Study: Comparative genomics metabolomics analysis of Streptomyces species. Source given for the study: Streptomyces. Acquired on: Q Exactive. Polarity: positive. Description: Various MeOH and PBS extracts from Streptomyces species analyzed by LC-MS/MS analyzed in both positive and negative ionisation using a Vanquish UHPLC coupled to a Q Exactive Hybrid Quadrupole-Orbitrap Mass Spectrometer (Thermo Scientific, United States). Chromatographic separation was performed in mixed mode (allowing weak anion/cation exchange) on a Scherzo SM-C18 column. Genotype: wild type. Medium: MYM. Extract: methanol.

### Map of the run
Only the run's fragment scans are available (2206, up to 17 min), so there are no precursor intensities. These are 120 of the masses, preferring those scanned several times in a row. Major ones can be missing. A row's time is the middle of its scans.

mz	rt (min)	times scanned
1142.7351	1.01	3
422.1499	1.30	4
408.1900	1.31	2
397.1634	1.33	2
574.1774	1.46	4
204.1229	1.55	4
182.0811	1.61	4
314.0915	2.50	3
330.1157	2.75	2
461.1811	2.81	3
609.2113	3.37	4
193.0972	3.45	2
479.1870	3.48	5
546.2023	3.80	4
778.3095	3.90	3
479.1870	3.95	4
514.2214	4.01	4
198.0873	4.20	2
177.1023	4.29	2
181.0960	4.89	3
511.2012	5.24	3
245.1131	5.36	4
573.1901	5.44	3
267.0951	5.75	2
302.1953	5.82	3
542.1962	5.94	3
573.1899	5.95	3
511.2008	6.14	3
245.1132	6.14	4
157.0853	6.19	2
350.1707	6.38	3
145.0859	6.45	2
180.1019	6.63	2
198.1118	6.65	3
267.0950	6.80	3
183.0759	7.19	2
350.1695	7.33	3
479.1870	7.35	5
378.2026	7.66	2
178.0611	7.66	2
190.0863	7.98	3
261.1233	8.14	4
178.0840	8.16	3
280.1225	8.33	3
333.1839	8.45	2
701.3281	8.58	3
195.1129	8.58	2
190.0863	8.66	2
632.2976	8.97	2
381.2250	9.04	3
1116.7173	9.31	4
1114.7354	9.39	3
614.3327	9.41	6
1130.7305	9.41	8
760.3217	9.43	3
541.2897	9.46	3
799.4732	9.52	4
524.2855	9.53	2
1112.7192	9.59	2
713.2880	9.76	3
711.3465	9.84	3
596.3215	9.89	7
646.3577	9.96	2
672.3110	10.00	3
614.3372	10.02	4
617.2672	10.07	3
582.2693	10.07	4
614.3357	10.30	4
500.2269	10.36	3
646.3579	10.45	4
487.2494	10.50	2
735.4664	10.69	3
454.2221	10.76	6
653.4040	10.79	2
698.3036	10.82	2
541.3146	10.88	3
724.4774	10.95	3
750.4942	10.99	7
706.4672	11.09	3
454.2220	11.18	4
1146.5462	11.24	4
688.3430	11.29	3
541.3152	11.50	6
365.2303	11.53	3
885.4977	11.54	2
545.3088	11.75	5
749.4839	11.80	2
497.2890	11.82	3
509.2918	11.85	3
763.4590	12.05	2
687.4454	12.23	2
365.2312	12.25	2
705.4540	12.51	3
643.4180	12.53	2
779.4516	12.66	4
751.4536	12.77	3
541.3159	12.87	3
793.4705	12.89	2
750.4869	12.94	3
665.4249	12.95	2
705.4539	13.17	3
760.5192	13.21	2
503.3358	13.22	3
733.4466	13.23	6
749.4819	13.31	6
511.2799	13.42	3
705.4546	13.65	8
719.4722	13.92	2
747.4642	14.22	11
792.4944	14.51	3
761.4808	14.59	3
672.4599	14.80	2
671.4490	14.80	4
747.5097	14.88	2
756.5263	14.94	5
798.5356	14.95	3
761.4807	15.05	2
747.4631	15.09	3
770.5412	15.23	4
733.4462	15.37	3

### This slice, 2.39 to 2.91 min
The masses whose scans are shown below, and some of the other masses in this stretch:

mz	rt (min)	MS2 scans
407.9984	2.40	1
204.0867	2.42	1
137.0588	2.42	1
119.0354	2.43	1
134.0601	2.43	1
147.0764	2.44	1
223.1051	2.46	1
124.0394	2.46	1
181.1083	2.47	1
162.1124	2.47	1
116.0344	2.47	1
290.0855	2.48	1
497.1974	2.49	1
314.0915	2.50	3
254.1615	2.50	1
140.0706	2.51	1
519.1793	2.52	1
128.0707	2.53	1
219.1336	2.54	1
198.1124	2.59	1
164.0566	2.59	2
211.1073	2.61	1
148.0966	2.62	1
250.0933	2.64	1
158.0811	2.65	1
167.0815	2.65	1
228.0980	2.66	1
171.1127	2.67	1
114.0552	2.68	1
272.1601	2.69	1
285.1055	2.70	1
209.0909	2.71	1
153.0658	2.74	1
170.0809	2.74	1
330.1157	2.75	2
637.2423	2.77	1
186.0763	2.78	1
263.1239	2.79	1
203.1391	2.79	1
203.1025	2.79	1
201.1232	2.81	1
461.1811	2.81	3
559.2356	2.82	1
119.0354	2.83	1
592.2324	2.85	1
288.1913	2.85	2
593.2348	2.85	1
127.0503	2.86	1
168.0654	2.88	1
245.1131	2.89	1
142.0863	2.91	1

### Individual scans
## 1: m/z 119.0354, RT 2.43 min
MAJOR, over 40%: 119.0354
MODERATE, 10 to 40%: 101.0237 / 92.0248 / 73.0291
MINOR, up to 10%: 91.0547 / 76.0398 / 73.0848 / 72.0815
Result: Tentative composition C5H3N4+.

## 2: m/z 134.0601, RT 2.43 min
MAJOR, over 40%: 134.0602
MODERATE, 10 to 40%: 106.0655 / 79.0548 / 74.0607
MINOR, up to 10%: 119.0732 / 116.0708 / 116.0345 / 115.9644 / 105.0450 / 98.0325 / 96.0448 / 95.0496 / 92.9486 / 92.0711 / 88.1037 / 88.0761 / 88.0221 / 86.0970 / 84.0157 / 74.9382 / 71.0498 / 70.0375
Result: Ion C8H8NO+, likely [M+H]+ of C8H7NO; structure open.

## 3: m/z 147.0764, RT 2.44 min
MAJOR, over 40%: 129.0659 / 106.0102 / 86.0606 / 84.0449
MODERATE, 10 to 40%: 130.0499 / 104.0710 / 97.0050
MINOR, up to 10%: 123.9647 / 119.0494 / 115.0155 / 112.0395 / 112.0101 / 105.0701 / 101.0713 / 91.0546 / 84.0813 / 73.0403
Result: Likely beta-Ureidoisobutyric acid, CC(CNC(N)=O)C(=O)O (C5H10N2O3, [M+H]+). Class: Carboxylic acids and derivatives.
Possible structures for C5H10N2O3 [M+H]+ (probability):
- beta-Ureidoisobutyric acid, CC(CNC(N)=O)C(=O)O, p=0.79
- none of these, p=0.21
Fragment ions:
- m/z 73.0403 C2H5N2O+ (C3H6O2 lost)
- m/z 84.0449 C4H6NO+ (CH5NO2 lost)
- m/z 86.0606 C4H8NO+ (CH3NO2 lost)
- m/z 101.0713 C4H9N2O+ (CH2O2 lost)
- m/z 104.0710 C4H10NO2+ (HNCO lost)
- m/z 112.0395 C5H6NO2+ (H2O + NH3 lost)
- m/z 129.0659 C5H9N2O2+ (H2O lost)
- m/z 130.0499 C5H8NO3+ (NH3 lost)

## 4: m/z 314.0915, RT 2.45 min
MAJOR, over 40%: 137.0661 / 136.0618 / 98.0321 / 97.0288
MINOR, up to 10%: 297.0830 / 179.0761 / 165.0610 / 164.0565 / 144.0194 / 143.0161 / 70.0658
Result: [M+H]+ of C11H15N5O4S; probably 5'-Deoxy-5'-(methylsulfinyl)adenosine, C[S+]([O-])CC1OC(n2cnc3c(N)ncnc32)C(O)C1O or a near isomer. Class: 5'-deoxyribonucleosides.
Possible structures for C11H15N5O4S [M+H]+ (probability):
- 5'-Deoxy-5'-(methylsulfinyl)adenosine, C[S+]([O-])CC1OC(n2cnc3c(N)ncnc32)C(O)C1O, p=0.36
- none of these, p=0.64
Fragment ions:
- m/z 70.0658 C4H8N+
- m/z 97.0288 C5H5O2+
- m/z 136.0618 C5H6N5+
- m/z 143.0161 C6H7O2S+
- m/z 164.0565 C6H6N5O+

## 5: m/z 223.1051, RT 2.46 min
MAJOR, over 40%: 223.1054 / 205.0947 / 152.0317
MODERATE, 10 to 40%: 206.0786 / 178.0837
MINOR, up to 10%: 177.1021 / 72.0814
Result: Ion C9H16N2NaO3+, likely [M+Na]+ of C9H16N2O3; structure open. Class: Carboxylic acids and derivatives.
Fragment ions:
- m/z 72.0814 C4H10N+
- m/z 152.0317 C5H7NNaO3+ (C4H9N lost)
- m/z 178.0837 C8H13NNaO2+ (CH3NO lost)
- m/z 205.0947 C9H14N2NaO2+ (H2O lost)
- m/z 206.0786 C9H13NNaO3+ (NH3 lost)
- m/z 223.1054 C9H16N2NaO3+ (precursor)

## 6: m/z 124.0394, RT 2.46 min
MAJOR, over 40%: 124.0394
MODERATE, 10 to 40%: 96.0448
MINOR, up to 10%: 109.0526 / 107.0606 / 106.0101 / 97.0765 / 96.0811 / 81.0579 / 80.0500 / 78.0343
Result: [M+H]+ of C6H5NO2; a weak lead is nicotinic acid, O=C(O)c1cccnc1 or something close to it. Class: Pyridines and derivatives.
Possible structures for C6H5NO2 [M+H]+ (probability):
- nicotinic acid, O=C(O)c1cccnc1, p=0.21
- none of these, p=0.79
Fragment ions:
- m/z 78.0343 C5H4N+ (CH2O2 lost)
- m/z 80.0500 C5H6N+ (CO2 lost)
- m/z 96.0448 C5H6NO+ (CO lost)
- m/z 124.0394 C6H6NO2+ (precursor)

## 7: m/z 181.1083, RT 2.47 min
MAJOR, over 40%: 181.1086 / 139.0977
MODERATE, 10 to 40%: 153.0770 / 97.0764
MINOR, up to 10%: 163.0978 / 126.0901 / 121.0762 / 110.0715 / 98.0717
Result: Ion formula C8H13N4O+; adduct and structure open.
Fragment ions:
- m/z 97.0764 C5H9N2+ (C3H4N2O lost)
- m/z 98.0717 C4H8N3+ (C4H5NO lost)
- m/z 110.0715 C5H8N3+ (C3H5NO lost)
- m/z 121.0762 C7H9N2+ (CH4N2O lost)
- m/z 139.0977 C6H11N4+ (C2H2O lost)
- m/z 153.0770 C6H9N4O+ (C2H4 lost)
- m/z 163.0978 C8H11N4+ (H2O lost)
- m/z 181.1086 C8H13N4O+ (precursor)

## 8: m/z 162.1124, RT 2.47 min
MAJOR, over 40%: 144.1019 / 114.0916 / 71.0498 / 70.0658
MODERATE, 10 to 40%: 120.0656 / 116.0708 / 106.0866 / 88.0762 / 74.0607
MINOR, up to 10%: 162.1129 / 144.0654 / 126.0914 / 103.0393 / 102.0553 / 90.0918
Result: Ion formula C7H16NO3+; adduct and structure open.
Fragment ions:
- m/z 70.0658 C4H8N+ (C3H8O3 lost)
- m/z 71.0498 C4H7O+ (C3H9NO2 lost)
- m/z 74.0607 C3H8NO+ (C4H8O2 lost)
- m/z 88.0762 C4H10NO+ (C3H6O2 lost)
- m/z 90.0918 C4H12NO+ (C3H4O2 lost)
- m/z 102.0553 C4H8NO2+ (C3H8O lost)
- m/z 103.0393 C4H7O3+ (C3H9N lost)
- m/z 106.0866 C4H12NO2+ (C3H4O lost)
- m/z 114.0916 C6H12NO+ (CH4O2 lost)
- m/z 116.0708 C5H10NO2+ (C2H6O lost)
- m/z 120.0656 C4H10NO3+ (C3H6 lost)
- m/z 126.0914 C7H12NO+ (2 H2O lost)
- m/z 144.1019 C7H14NO2+ (H2O lost)
- m/z 162.1129 C7H16NO3+ (precursor)

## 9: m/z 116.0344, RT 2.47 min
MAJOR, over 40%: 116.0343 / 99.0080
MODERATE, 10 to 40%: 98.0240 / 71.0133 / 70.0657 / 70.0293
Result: Ion formula C4H6NO3+; adduct and structure open.
Fragment ions:
- m/z 70.0293 C3H4NO+ (CH2O2 lost)
- m/z 71.0133 C3H3O2+ (CH3NO lost)
- m/z 98.0240 C4H4NO2+ (H2O lost)
- m/z 99.0080 C4H3O3+ (NH3 lost)
- m/z 116.0343 C4H6NO3+ (precursor)

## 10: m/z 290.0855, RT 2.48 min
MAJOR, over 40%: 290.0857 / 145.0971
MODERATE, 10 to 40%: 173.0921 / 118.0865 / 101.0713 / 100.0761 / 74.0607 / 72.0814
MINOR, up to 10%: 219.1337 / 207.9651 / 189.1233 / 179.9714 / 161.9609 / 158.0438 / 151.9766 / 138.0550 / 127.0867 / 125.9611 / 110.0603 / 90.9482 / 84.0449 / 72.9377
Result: Tentative composition C10H13N5NaO4+. This ion alone may not settle the call.

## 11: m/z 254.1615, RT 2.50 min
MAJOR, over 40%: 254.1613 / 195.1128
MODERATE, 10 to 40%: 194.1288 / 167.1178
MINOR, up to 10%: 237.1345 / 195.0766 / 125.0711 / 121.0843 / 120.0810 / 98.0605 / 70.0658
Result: [M+H]+ of C11H19N5O2; a weak lead is Verpacamide A, NC(N)=NCCCC1NC(=O)C2CCCN2C1=O or something close to it.
Fragment ions:
- m/z 70.0658 C4H8N+
- m/z 98.0605 C5H8NO+
- m/z 120.0810 C8H10N+
- m/z 125.0711 C6H9N2O+
- m/z 167.1178 C9H15N2O+ (C2H5N3O lost)
- m/z 194.1288 C10H16N3O+ (CH4N2O lost)
- m/z 195.1128 C10H15N2O2+ (CH5N3 lost)
- m/z 237.1345 C11H17N4O2+ (NH3 lost)
- m/z 254.1613 C11H20N5O2+ (precursor)

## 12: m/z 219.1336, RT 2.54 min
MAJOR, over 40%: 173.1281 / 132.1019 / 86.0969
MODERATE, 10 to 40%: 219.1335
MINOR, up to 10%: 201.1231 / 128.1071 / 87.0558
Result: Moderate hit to Serylleucine, CC(C)CC(NC(=O)C(N)CO)C(=O)O; C9H18N2O4 as [M+H]+. The formula is firmer than the structure.
Fragment ions:
- m/z 86.0969 C5H12N+
- m/z 87.0558 C3H7N2O+
- m/z 132.1019 C6H14NO2+ (C3H5NO2 lost)
- m/z 173.1281 C8H17N2O2+ (CH2O2 lost)
- m/z 201.1231 C9H17N2O3+ (H2O lost)
- m/z 219.1335 C9H19N2O4+ (precursor)

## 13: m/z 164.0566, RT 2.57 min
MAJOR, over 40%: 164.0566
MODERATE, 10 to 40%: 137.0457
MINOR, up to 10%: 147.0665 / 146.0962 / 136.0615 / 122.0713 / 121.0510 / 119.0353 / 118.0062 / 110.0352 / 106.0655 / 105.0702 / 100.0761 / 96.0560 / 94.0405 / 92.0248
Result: Level 3: C6H5N5O | [M+H]+ | Pterin or isomer | Nc1nc(=O)c2nccnc2[nH]1.
Fragment ions:
- m/z 92.0248 C4H2N3+ (C2H4N2O lost)
- m/z 94.0405 C4H4N3+ (C2H2N2O lost)
- m/z 96.0560 C4H6N3+ (C2N2O lost)
- m/z 110.0352 C4H4N3O+ (C2H2N2 lost)
- m/z 119.0353 C5H3N4+ (CH3NO lost)
- m/z 121.0510 C5H5N4+ (HNCO lost)
- m/z 136.0615 C5H6N5+ (CO lost)
- m/z 137.0457 C5H5N4O+ (HCN lost)
- m/z 164.0566 C6H6N5O+ (precursor)

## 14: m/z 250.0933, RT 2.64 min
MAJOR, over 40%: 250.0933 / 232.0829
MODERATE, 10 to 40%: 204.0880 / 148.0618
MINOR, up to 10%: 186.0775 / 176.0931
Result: Ion C10H12N5O3+, likely [M+H]+ of C10H11N5O3; structure open.
Possible structures for C10H11N5O3 [M+H]+ (probability):
- O=C(O)C(=CCNc1ncnc2nc[nH]c12)CO (in silico), p=0.08
- 8,5'-Cyclo-2'-deoxyadenosine, Nc1ncnc2c1nc1n2C2CC(O)C(O2)C1O, p=0.06
- none of these, p=0.86
Fragment ions:
- m/z 148.0618 C6H6N5+
- m/z 176.0931 C8H10N5+ (C2H2O3 lost)
- m/z 186.0775 C9H8N5+ (CH2O2 + H2O lost)
- m/z 204.0880 C9H10N5O+ (CH2O2 lost)
- m/z 232.0829 C10H10N5O2+ (H2O lost)
- m/z 250.0933 C10H12N5O3+ (precursor)

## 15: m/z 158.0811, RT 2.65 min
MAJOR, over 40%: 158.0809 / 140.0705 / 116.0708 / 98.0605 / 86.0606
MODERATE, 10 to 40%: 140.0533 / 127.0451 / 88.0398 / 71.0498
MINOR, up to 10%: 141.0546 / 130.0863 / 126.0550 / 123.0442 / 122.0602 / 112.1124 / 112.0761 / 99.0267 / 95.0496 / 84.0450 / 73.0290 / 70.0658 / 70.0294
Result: Ion formula C7H12NO3+; adduct and structure open.
Fragment ions:
- m/z 70.0294 C3H4NO+ (C4H8O2 lost)
- m/z 70.0658 C4H8N+ (C3H4O3 lost)
- m/z 71.0498 C4H7O+ (C3H5NO2 lost)
- m/z 73.0290 C3H5O2+ (C4H7NO lost)
- m/z 84.0450 C4H6NO+ (C3H6O2 lost)
- m/z 86.0606 C4H8NO+ (C3H4O2 lost)
- m/z 88.0398 C3H6NO2+ (C4H6O lost)
- m/z 95.0496 C6H7O+ (CH5NO2 lost)
- m/z 98.0605 C5H8NO+ (C2H4O2 lost)
- m/z 112.0761 C6H10NO+ (CH2O2 lost)
- m/z 116.0708 C5H10NO2+ (C2H2O lost)
- m/z 122.0602 C7H8NO+ (2 H2O lost)
- m/z 123.0442 C7H7O2+ (H2O + NH3 lost)
- m/z 126.0550 C6H8NO2+ (CH4O lost)
- m/z 130.0863 C6H12NO2+ (CO lost)
- m/z 140.0705 C7H10NO2+ (H2O lost)
- m/z 158.0809 C7H12NO3+ (precursor)

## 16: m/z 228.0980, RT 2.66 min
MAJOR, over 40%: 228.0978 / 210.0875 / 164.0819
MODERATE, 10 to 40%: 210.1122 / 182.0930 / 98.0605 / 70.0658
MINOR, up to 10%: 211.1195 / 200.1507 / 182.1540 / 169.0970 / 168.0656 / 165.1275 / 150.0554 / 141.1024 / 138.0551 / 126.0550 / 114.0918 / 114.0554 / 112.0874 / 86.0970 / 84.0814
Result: Ion C9H14N3O4+, likely [M+H]+ of C9H13N3O4; structure open.
Fragment ions:
- m/z 70.0658 C4H8N+
- m/z 84.0814 C5H10N+
- m/z 86.0970 C5H12N+
- m/z 98.0605 C5H8NO+
- m/z 112.0874 C5H10N3+
- m/z 114.0554 C5H8NO2+
- m/z 114.0918 C6H12NO+
- m/z 126.0550 C6H8NO2+
- m/z 138.0551 C7H8NO2+ (C2H6N2O2 lost)
- m/z 141.1024 C7H13N2O+ (C2HNO3 lost)
- m/z 150.0554 C8H8NO2+ (CH6N2O2 lost)
- m/z 164.0819 C8H10N3O+ (CH2O2 + H2O lost)
- m/z 168.0656 C8H10NO3+ (CH4N2O lost)
- m/z 169.0970 C8H13N2O2+ (CHNO2 lost)
- m/z 182.0930 C8H12N3O2+ (CH2O2 lost)
- m/z 210.0875 C9H12N3O3+ (H2O lost)
- m/z 228.0978 C9H14N3O4+ (precursor)

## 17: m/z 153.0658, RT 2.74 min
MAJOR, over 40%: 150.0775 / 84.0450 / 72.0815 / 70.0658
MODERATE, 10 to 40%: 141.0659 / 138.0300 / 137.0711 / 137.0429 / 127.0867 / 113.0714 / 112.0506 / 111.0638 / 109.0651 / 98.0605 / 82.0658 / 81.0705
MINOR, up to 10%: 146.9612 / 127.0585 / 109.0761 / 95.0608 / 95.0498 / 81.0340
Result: Tentative composition C7H9N2O2+.

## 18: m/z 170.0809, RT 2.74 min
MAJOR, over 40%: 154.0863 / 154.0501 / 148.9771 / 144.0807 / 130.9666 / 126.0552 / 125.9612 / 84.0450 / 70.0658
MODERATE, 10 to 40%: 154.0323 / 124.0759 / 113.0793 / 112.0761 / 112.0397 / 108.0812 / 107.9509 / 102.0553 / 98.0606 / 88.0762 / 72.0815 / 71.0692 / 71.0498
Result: Tentative composition C8H12NO3+.
Fragment ions:
- m/z 70.0658 C4H8N+
- m/z 71.0498 C4H7O+ (C4H5NO2 lost)
- m/z 72.0815 C4H10N+ (C4H2O3 lost)
- m/z 84.0450 C4H6NO+ (C4H6O2 lost)
- m/z 88.0762 C4H10NO+ (C4H2O2 lost)
- m/z 98.0606 C5H8NO+ (C3H4O2 lost)
- m/z 102.0553 C4H8NO2+ (C4H4O lost)
- m/z 108.0812 C7H10N+ (CH2O3 lost)
- m/z 112.0397 C5H6NO2+ (C3H6O lost)
- m/z 112.0761 C6H10NO+ (C2H2O2 lost)
- m/z 124.0759 C7H10NO+ (CH2O2 lost)
- m/z 126.0552 C6H8NO2+ (C2H4O lost)
- m/z 154.0501 C7H8NO3+ (CH4 lost)

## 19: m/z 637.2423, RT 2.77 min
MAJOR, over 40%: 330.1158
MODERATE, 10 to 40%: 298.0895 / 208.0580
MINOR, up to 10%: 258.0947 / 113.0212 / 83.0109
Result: Ion formula C24H42N2NaO16+; adduct and structure open. Class: Organooxygen compounds.
Fragment ions:
- m/z 83.0109 C2H4NaO2+
- m/z 113.0212 C3H6NaO3+
- m/z 208.0580 C8H11NNaO4+
- m/z 258.0947 C9H17NNaO6+
- m/z 298.0895 C11H17NNaO7+
- m/z 330.1158 C12H21NNaO8+

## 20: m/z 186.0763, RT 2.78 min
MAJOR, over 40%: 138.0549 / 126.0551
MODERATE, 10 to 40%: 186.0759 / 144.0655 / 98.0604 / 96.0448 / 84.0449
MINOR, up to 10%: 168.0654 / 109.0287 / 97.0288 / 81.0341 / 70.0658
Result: Ion formula C8H12NO4+; adduct and structure open. Class: Organooxygen compounds.
Fragment ions:
- m/z 70.0658 C4H8N+
- m/z 81.0341 C5H5O+
- m/z 84.0449 C4H6NO+
- m/z 96.0448 C5H6NO+ (C3H6O3 lost)
- m/z 97.0288 C5H5O2+ (C3H7NO2 lost)
- m/z 98.0604 C5H8NO+ (C3H4O3 lost)
- m/z 109.0287 C6H5O2+ (C2H7NO2 lost)
- m/z 126.0551 C6H8NO2+ (C2H4O2 lost)
- m/z 138.0549 C7H8NO2+ (CH4O2 lost)
- m/z 144.0655 C6H10NO3+ (C2H2O lost)
- m/z 168.0654 C8H10NO3+ (H2O lost)
- m/z 186.0759 C8H12NO4+ (precursor)

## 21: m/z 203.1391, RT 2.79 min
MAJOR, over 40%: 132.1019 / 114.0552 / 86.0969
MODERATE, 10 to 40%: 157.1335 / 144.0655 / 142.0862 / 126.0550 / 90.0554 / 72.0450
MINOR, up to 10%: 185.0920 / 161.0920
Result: Ion C9H19N2O3+, likely [M+H]+ of C9H18N2O3; structure open.
Fragment ions:
- m/z 72.0450 C3H6NO+
- m/z 86.0969 C5H12N+
- m/z 90.0554 C3H8NO2+
- m/z 114.0552 C5H8NO2+ (C4H11NO lost)
- m/z 126.0550 C6H8NO2+
- m/z 132.1019 C6H14NO2+ (C3H5NO lost)
- m/z 142.0862 C7H12NO2+ (C2H7NO lost)
- m/z 144.0655 C6H10NO3+ (C3H9N lost)
- m/z 157.1335 C8H17N2O+ (CH2O2 lost)
- m/z 161.0920 C6H13N2O3+ (C3H6 lost)

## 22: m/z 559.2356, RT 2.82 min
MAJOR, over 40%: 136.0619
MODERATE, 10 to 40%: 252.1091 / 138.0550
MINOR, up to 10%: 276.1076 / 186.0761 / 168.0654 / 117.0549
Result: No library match. Candidate ion formulas, none certain: C22H35N6O11+, score 0.10. Fragments with one fitting formula: 138.0550 C7H8NO2+, 136.0619 C5H6N5+.

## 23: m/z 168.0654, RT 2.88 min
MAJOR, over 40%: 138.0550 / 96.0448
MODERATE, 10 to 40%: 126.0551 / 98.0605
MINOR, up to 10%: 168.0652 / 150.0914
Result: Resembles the [M+H-2H2O]+ spectrum of N-acetylglucosamine (CC(=O)NC1C(O)OC(CO)C(O)C1O, m/z 186.0761); the precursor differs by -H2O. Ion formula C8H10NO3+. The formula is firmer than the structure.
Fragment ions:
- m/z 96.0448 C5H6NO+ (C3H4O2 lost)
- m/z 98.0605 C5H8NO+ (C3H2O2 lost)
- m/z 126.0551 C6H8NO2+ (C2H2O lost)
- m/z 138.0550 C7H8NO2+ (CH2O lost)
- m/z 168.0652 C8H10NO3+ (precursor)

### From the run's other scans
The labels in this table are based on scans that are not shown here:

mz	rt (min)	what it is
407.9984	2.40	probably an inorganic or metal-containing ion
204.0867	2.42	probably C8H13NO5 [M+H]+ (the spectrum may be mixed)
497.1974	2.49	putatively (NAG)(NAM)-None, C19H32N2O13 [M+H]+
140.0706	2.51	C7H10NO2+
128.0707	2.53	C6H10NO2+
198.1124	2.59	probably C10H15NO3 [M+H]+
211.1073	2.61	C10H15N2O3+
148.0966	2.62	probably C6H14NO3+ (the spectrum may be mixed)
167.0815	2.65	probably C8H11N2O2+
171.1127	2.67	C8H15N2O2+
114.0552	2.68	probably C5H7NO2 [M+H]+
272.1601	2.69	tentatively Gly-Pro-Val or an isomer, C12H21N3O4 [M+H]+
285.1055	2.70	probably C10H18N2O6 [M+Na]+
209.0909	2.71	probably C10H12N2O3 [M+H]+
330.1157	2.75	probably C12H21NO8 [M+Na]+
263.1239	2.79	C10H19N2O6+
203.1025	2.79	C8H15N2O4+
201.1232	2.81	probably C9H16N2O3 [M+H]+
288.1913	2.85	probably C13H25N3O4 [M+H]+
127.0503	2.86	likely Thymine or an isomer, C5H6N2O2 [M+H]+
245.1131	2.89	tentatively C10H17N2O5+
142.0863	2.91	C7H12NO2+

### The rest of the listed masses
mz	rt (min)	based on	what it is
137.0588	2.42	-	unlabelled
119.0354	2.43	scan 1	tentatively C5H3N4+
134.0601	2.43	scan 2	probably C8H7NO [M+H]+
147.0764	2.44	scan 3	likely beta-Ureidoisobutyric acid, C5H10N2O3 [M+H]+
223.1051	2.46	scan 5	probably C9H16N2O3 [M+Na]+
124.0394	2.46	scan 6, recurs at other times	tentatively nicotinic acid or an isomer, C6H5NO2 [M+H]+ (perhaps background, or a peak's tail)
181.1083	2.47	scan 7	C8H13N4O+
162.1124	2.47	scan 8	C7H16NO3+
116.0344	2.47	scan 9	C4H6NO3+
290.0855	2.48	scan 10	tentatively C10H13N5NaO4+
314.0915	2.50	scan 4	likely 5'-Deoxy-5'-(methylsulfinyl)adenosine or an isomer, C11H15N5O4S [M+H]+
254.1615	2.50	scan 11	tentatively Verpacamide A or an isomer, C11H19N5O2 [M+H]+
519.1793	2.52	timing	probably [M+Na]+ of the molecule that gives 497.1974 (putatively (NAG)(NAM)-None)
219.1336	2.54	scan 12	tentatively Serylleucine or an isomer, C9H18N2O4 [M+H]+
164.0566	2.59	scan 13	tentatively Pterin or an isomer, C6H5N5O [M+H]+
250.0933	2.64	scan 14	probably C10H11N5O3 [M+H]+
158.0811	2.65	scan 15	C7H12NO3+
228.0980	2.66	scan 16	probably C9H13N3O4 [M+H]+
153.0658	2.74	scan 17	tentatively C7H9N2O2+
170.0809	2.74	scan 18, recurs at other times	tentatively C8H12NO3+ (perhaps background, or a peak's tail)
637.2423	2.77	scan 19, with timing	probably [2M+Na]+ of the molecule that gives 330.1157 (C12H21NO8)
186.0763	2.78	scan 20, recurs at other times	C8H12NO4+ (perhaps background, or a peak's tail)
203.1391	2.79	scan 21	probably C9H18N2O3 [M+H]+
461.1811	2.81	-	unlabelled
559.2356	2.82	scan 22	unlabelled
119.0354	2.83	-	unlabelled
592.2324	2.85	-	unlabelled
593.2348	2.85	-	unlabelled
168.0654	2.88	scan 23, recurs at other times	C8H10NO3+ (perhaps background, or a peak's tail)

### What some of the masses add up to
- At 2.49 min, 2 masses probably come from one molecule, putatively (NAG)(NAM)-None (C19H32N2O13): 497.1974 [M+H]+ and 519.1793 [M+Na]+.
- At 2.75 min, 2 masses probably come from one molecule, C12H21NO8: 330.1157 [M+Na]+ and 637.2423 [2M+Na]+.